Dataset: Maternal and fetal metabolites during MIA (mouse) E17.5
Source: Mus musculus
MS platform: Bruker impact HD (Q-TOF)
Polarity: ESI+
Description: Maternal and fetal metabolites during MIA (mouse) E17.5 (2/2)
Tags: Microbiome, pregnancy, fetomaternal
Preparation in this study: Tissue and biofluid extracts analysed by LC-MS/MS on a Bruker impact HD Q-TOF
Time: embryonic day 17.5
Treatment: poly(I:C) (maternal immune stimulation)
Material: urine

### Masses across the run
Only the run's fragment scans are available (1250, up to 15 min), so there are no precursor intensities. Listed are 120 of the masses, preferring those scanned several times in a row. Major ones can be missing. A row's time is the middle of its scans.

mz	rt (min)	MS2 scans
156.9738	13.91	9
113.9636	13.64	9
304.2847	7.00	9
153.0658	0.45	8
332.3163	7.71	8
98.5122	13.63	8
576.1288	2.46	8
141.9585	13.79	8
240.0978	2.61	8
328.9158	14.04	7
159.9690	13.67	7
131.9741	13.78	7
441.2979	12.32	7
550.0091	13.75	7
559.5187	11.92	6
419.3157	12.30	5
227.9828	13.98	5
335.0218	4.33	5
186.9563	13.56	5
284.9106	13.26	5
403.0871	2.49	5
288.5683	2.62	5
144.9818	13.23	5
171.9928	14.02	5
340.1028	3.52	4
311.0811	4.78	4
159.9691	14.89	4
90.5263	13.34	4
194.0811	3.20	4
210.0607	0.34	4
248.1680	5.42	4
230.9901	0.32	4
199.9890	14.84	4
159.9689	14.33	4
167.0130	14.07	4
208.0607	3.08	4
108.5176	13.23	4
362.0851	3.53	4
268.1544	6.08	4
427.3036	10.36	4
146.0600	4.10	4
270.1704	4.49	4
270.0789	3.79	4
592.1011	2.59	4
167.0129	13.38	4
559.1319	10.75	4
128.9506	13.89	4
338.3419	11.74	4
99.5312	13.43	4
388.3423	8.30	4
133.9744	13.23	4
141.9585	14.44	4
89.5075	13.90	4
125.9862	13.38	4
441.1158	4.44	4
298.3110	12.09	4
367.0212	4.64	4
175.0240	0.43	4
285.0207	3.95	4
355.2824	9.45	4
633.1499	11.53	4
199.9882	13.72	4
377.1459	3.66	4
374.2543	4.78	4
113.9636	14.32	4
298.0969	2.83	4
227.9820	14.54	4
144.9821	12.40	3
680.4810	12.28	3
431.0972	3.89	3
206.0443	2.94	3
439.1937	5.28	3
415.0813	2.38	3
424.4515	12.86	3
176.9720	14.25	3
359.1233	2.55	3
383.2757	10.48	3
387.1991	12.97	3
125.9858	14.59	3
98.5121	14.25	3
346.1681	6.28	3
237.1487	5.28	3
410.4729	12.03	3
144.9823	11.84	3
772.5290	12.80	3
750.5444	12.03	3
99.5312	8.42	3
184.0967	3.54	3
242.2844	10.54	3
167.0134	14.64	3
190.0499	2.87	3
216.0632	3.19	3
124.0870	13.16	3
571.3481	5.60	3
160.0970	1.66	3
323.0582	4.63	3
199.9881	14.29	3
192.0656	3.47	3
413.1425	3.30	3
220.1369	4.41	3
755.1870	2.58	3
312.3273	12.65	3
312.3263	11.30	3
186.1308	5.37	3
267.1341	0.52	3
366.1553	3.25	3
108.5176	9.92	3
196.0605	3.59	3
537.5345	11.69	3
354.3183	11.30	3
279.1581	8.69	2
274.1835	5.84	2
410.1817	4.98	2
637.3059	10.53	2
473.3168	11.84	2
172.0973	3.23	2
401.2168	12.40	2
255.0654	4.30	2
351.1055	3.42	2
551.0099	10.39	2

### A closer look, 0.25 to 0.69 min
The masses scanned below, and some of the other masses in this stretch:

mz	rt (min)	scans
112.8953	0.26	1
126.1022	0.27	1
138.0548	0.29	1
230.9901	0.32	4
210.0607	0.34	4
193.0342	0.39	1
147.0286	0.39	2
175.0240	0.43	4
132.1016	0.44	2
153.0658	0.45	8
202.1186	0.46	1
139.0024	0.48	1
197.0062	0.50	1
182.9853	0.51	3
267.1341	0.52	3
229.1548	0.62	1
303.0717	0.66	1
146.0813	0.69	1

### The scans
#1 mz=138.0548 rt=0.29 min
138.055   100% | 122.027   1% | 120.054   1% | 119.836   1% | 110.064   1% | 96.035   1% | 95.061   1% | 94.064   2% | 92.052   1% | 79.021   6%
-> Ion formula C7H8NO2+; adduct and structure open.

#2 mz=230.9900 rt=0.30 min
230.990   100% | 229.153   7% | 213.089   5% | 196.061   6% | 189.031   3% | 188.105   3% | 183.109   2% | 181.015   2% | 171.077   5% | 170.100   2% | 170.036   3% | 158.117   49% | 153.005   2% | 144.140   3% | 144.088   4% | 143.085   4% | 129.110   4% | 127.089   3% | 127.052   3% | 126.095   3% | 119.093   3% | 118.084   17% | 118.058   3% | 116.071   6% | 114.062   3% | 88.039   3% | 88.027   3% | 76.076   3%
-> Tentative composition C6H8KO7+. This ion alone may not settle the call.

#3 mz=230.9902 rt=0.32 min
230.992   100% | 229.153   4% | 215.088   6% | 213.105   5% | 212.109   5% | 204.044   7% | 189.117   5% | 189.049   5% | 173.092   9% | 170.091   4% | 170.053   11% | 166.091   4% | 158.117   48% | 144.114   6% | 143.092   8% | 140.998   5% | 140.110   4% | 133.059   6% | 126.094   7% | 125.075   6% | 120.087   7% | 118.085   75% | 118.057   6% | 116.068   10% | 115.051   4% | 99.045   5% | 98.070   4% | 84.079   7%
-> Ion formula C6H8KO7+; adduct and structure open. This ion alone may not settle the call.

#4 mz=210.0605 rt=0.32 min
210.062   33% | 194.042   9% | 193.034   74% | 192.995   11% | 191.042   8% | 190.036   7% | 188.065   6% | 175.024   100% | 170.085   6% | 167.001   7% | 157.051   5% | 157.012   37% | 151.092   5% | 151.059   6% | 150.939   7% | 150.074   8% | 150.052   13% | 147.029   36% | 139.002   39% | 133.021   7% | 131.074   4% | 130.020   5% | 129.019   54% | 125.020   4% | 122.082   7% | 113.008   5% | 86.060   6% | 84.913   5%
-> Likely Citric acid, O=C(O)CC(O)(CC(=O)O)C(=O)O (C6H8O7, [M+NH4]+). Estimated probability 0.78. Class: Carboxylic acids and derivatives.
Fragment ions:
- 129.019: C5H5O4+
- 147.029: C5H7O5+ loss of CH5NO2
- 157.012: C6H5O5+ loss of 2 H2O + NH3
- 175.024: C6H7O6+ loss of H2O + NH3
- 193.034: C6H9O7+ loss of NH3
- 210.062: precursor
Structure candidates for C6H8O7 [M+NH4]+, most likely first:
- Citric acid, O=C(O)CC(O)(CC(=O)O)C(=O)O: 78%
- Isocitric acid, O=C(O)CC(C(=O)O)C(O)C(=O)O: 3%
- other: 19%

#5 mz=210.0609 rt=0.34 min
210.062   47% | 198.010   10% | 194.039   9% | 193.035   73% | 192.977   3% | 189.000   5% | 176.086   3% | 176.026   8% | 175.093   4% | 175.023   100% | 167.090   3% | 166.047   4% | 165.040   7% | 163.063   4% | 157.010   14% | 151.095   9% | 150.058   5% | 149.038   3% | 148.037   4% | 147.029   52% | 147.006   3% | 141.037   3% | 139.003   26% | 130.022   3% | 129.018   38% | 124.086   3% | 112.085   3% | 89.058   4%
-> Likely Citric acid, O=C(O)CC(O)(CC(=O)O)C(=O)O (C6H8O7, [M+NH4]+). Estimated probability 0.79. Class: Carboxylic acids and derivatives.
Fragment ions:
- 129.018: C5H5O4+
- 147.029: C5H7O5+ loss of CH5NO2
- 165.040: C5H9O6+ loss of CH3NO
- 175.023: C6H7O6+ loss of H2O + NH3
- 193.035: C6H9O7+ loss of NH3
- 210.062: precursor
Structure candidates for C6H8O7 [M+NH4]+, most likely first:
- Citric acid, O=C(O)CC(O)(CC(=O)O)C(=O)O: 79%
- Isocitric acid, O=C(O)CC(C(=O)O)C(O)C(=O)O: 3%
- other: 18%

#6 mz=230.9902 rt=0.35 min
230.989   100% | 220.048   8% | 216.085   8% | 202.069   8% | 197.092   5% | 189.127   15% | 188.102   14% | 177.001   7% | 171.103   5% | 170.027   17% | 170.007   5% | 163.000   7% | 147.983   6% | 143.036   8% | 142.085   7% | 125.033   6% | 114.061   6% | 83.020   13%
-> Elutes with scan 4, and together they fit one molecule, C6H8O7, as [M+NH4]+ there and [M+K]+ here. That would make the ion C6H8KO7+.

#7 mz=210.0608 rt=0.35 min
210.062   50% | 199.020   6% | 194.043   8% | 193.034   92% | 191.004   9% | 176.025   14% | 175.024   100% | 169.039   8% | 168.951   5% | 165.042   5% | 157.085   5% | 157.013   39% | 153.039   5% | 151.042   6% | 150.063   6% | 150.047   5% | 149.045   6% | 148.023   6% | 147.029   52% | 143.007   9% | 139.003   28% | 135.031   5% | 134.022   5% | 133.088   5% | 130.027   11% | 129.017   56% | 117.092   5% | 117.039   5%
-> Likely Citric acid, O=C(O)CC(O)(CC(=O)O)C(=O)O (C6H8O7, [M+NH4]+). Estimated probability 0.78. Class: Carboxylic acids and derivatives.
Fragment ions:
- 129.017: C5H5O4+
- 147.029: C5H7O5+ loss of CH5NO2
- 149.045: C5H9O5+ loss of CH3NO2
- 153.039: C4H9O6+ loss of C2H3NO
- 157.013: C6H5O5+ loss of 2 H2O + NH3
- 175.024: C6H7O6+ loss of H2O + NH3
- 193.034: C6H9O7+ loss of NH3
- 210.062: precursor
Structure candidates for C6H8O7 [M+NH4]+, most likely first:
- Citric acid, O=C(O)CC(O)(CC(=O)O)C(=O)O: 78%
- Isocitric acid, O=C(O)CC(C(=O)O)C(O)C(=O)O: 3%
- other: 19%

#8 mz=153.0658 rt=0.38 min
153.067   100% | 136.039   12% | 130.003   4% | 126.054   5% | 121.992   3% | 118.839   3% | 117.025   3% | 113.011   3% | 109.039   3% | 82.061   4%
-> [M+H]+ of C7H8N2O2; best candidate, uncertain: N1-Methyl-4-pyridone-3-carboxamide, Cn1ccc(=O)c(C(N)=O)c1.

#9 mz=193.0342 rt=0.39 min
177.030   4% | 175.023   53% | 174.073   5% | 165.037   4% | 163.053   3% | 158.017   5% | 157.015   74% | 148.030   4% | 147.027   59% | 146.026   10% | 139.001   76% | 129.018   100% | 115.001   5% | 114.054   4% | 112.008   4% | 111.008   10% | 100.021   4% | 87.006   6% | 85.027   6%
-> Elutes with scan 4, and together they fit one molecule, C6H8O7, as [M+NH4]+ there and [M+H]+ here. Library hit: Citric acid; C6H8O7; [M+H]+; O=C(O)CC(O)(CC(=O)O)C(=O)O. (Organic acids and derivatives / Carboxylic acids and derivatives).
Fragment ions:
- 111.008: C5H3O3+
- 129.018: C5H5O4+ loss of CH2O2 + H2O
- 157.015: C6H5O5+ loss of 2 H2O
- 175.023: C6H7O6+ loss of H2O

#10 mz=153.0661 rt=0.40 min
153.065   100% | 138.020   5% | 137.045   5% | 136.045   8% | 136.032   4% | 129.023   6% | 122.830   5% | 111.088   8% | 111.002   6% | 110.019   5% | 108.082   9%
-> Ion formula C7H9N2O2+; adduct and structure open. A better scan would help confirm this.

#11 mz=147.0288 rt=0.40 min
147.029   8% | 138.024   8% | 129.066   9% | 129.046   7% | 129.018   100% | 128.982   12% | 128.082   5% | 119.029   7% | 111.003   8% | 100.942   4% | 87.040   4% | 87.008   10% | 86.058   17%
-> Ion C5H7O5+, likely [M+H]+ of C5H6O5; structure open. A better scan would help confirm this. Estimated probability 0.73.
Fragment ions:
- 87.008: C3H3O3+ loss of C2H4O2
- 129.018: C5H5O4+ loss of H2O
- 147.029: precursor

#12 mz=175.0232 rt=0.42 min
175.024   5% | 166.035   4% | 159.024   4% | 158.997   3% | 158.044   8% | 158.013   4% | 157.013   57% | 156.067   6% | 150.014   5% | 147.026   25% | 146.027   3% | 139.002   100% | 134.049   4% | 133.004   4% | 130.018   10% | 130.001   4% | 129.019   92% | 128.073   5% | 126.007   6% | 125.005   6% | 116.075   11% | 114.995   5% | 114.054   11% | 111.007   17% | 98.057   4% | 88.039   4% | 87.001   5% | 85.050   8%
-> Elutes with scan 4, and the two masses fit one molecule, C6H8O7, as [M+NH4]+ there and [M+H-H2O]+ here. [M+H-H2O]+ of C6H8O7; best candidate, uncertain: Citric acid, O=C(O)CC(O)(CC(=O)O)C(=O)O. A better scan would help confirm this. Estimated probability 0.61.
Fragment ions:
- 111.007: C5H3O3+ loss of CH2O2 + H2O
- 129.019: C5H5O4+ loss of CH2O2
- 157.013: C6H5O5+ loss of H2O
- 175.024: precursor
Structure candidates, most likely first:
- Citric acid, O=C(O)CC(O)(CC(=O)O)C(=O)O as [M+H-H2O]+: 61%
- Aconitic acid, O=C(O)C=C(CC(=O)O)C(=O)O as [M+H]+: 7%
- other: 32%

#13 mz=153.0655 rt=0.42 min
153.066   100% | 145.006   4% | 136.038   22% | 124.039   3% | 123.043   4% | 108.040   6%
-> Ion formula C7H9N2O2+; adduct and structure open. A better scan would help confirm this.

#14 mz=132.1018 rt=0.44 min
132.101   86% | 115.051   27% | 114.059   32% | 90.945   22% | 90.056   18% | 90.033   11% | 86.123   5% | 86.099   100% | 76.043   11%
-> Ion formula C6H14NO2+; adduct and structure open.

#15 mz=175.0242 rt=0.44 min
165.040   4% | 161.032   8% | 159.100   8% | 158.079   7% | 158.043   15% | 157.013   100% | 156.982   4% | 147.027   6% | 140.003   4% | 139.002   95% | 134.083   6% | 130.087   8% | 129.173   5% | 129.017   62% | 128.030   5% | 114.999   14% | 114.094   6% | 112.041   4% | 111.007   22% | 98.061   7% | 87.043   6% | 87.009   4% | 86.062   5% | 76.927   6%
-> Comes out with scan 4, and together they fit one molecule, C6H8O7, as [M+NH4]+ there and [M+H-H2O]+ here. [M+H-H2O]+ of C6H8O7; best candidate, uncertain: Citric acid, O=C(O)CC(O)(CC(=O)O)C(=O)O. A better scan would help confirm this. Estimated probability 0.60.
Fragment ions:
- 87.043: C4H7O2+ loss of C2O4
- 111.007: C5H3O3+ loss of CH2O2 + H2O
- 129.017: C5H5O4+ loss of CH2O2
- 157.013: C6H5O5+ loss of H2O
Structure candidates for C6H8O7 [M+H-H2O]+, most likely first:
- Citric acid, O=C(O)CC(O)(CC(=O)O)C(=O)O: 60%
- 2-(dioxiran-3-ylmethyl)-2-hydroxybutanedioic acid, O=C(O)CC(O)(CC1OO1)C(=O)O: 7%
- 2-[(3R)-3,5,5-trihydroxy-2-oxooxolan-3-yl]acetic acid, O=C(O)CC1(O)CC(O)(O)OC1=O: 4%
- other: 29%

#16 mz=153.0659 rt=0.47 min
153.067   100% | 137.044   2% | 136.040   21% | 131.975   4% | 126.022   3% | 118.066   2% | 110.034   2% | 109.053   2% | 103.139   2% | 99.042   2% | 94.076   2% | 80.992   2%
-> [M+H]+ of C7H8N2O2; best candidate, uncertain: N1-Methyl-4-pyridone-3-carboxamide, Cn1ccc(=O)c(C(N)=O)c1. Estimated probability 0.65.
Fragment ions:
- 136.040: C7H6NO2+ loss of NH3
- 153.067: precursor
Structure candidates for C7H8N2O2 [M+H]+, most likely first:
- N1-Methyl-4-pyridone-3-carboxamide, Cn1ccc(=O)c(C(N)=O)c1: 65%
- 3-amino-2H-1,3-benzoxazol-6-ol, NN1COc2cc(O)ccc21: 8%
- other: 27%

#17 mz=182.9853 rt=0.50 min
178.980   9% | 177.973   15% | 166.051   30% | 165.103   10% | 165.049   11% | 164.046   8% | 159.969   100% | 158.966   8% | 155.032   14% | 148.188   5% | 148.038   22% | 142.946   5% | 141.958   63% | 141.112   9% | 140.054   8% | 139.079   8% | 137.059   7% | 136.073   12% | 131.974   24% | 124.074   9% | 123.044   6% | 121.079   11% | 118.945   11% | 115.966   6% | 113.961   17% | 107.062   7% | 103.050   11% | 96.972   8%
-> Likely inorganic or metal-containing ion. A better scan would help confirm this. Estimated probability 0.78.

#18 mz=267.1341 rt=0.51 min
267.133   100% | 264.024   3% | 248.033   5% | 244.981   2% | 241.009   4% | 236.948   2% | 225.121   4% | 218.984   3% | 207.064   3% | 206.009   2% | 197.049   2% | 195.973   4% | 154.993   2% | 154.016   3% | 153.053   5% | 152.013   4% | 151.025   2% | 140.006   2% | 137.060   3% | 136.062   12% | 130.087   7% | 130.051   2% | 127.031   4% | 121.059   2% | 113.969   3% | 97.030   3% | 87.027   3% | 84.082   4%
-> No confident formula. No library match.

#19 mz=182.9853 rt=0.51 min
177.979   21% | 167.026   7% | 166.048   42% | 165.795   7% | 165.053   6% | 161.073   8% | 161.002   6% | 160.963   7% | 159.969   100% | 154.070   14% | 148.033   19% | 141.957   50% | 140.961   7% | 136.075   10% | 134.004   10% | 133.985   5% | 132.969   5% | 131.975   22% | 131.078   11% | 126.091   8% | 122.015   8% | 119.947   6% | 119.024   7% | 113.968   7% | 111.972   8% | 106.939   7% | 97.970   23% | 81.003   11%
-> Likely inorganic or metal-containing ion. A better scan would help confirm this. Estimated probability 0.78.

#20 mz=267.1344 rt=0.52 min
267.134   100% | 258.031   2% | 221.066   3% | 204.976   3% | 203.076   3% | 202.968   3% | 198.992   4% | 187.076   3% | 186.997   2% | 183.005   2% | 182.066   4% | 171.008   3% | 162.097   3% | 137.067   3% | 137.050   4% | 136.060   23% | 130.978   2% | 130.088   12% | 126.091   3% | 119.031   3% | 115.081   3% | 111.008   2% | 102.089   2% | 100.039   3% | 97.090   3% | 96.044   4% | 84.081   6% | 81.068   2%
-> No confident formula. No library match.

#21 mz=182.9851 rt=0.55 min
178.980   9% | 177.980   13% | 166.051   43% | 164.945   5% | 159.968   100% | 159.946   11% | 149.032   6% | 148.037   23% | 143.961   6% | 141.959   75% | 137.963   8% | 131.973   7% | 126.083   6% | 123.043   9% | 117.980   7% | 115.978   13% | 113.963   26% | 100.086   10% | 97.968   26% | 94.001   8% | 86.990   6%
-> Likely inorganic or metal-containing ion. Estimated probability 0.80.

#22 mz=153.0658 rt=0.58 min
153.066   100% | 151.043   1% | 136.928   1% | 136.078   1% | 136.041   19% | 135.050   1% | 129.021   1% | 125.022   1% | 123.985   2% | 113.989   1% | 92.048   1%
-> [M+H]+ of C7H8N2O2; best candidate, uncertain: N1-Methyl-4-pyridone-3-carboxamide, Cn1ccc(=O)c(C(N)=O)c1. Estimated probability 0.61.
Fragment ions:
- 136.041: C7H6NO2+ loss of NH3
- 153.066: precursor
Structure candidates for C7H8N2O2 [M+H]+, most likely first:
- N1-Methyl-4-pyridone-3-carboxamide, Cn1ccc(=O)c(C(N)=O)c1: 61%
- 2,5-dihydroxybenzenecarboximidamide, N=C(N)c1cc(O)ccc1O: 4%
- 2-cyano-2-(oxolan-2-ylidene)acetamide, N#CC(C(N)=O)=C1CCCO1: 3%
- other: 32%

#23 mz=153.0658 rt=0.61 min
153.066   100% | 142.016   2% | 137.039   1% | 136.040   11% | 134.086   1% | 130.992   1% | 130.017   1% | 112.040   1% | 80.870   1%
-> [M+H]+ of C7H8N2O2; best candidate, uncertain: N1-Methyl-4-pyridone-3-carboxamide, Cn1ccc(=O)c(C(N)=O)c1. Estimated probability 0.65.
Fragment ions:
- 112.040: C5H6NO2+ loss of C2H3N
- 136.040: C7H6NO2+ loss of NH3
- 153.066: precursor
Structure candidates for C7H8N2O2 [M+H]+, most likely first:
- N1-Methyl-4-pyridone-3-carboxamide, Cn1ccc(=O)c(C(N)=O)c1: 65%
- 2-methyl-4-oxo-3H-pyridine-3-carboxamide, CC1=NC=CC(=O)C1C(N)=O: 3%
- other: 32%

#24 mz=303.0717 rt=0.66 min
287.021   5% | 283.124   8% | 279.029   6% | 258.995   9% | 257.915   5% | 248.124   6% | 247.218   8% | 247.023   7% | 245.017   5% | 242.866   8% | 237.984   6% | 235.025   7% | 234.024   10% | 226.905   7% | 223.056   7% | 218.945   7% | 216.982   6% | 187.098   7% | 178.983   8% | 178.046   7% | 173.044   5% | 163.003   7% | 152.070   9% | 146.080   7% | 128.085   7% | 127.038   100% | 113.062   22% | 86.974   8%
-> Tentative composition C11H12N4NaO5+. This ion alone may not settle the call. Estimated probability 0.57.
Fragment ions:
- 152.070: C8H10NO2+
- 245.017: C9H6N2NaO5+ loss of C2H6N2

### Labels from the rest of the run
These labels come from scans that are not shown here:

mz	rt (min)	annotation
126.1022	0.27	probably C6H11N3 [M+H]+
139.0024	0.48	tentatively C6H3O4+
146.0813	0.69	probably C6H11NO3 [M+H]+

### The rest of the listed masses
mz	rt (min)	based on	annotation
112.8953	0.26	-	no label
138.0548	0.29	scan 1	probably C7H8NO2+
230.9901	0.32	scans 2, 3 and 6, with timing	probably [M+K]+ of the molecule that gives 193.0342 (putatively Citric acid)
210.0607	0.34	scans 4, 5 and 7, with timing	probably [M+NH4]+ of the molecule that gives 193.0342 (putatively Citric acid)
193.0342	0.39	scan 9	putatively Citric acid, C6H8O7 [M+H]+
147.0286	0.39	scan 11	probably C5H6O5 [M+H]+
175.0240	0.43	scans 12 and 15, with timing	probably [M+H-H2O]+ of the molecule that gives 193.0342 (putatively Citric acid)
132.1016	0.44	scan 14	probably C6H14NO2+
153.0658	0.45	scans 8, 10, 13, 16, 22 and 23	tentatively N1-Methyl-4-pyridone-3-carboxamide, C7H8N2O2 [M+H]+
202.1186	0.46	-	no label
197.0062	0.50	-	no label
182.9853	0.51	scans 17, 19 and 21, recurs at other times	probably an inorganic or metal-containing ion (perhaps background, or a peak's tail)
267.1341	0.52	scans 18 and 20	no label
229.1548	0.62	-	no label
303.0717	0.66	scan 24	tentatively C11H12N4NaO5+

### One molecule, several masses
- At 0.39 min, 4 masses probably come from one molecule, putatively Citric acid (C6H8O7): 193.0342 [M+H]+, 210.0607 [M+NH4]+, 230.9901 [M+K]+ and 175.0240 [M+H-H2O]+.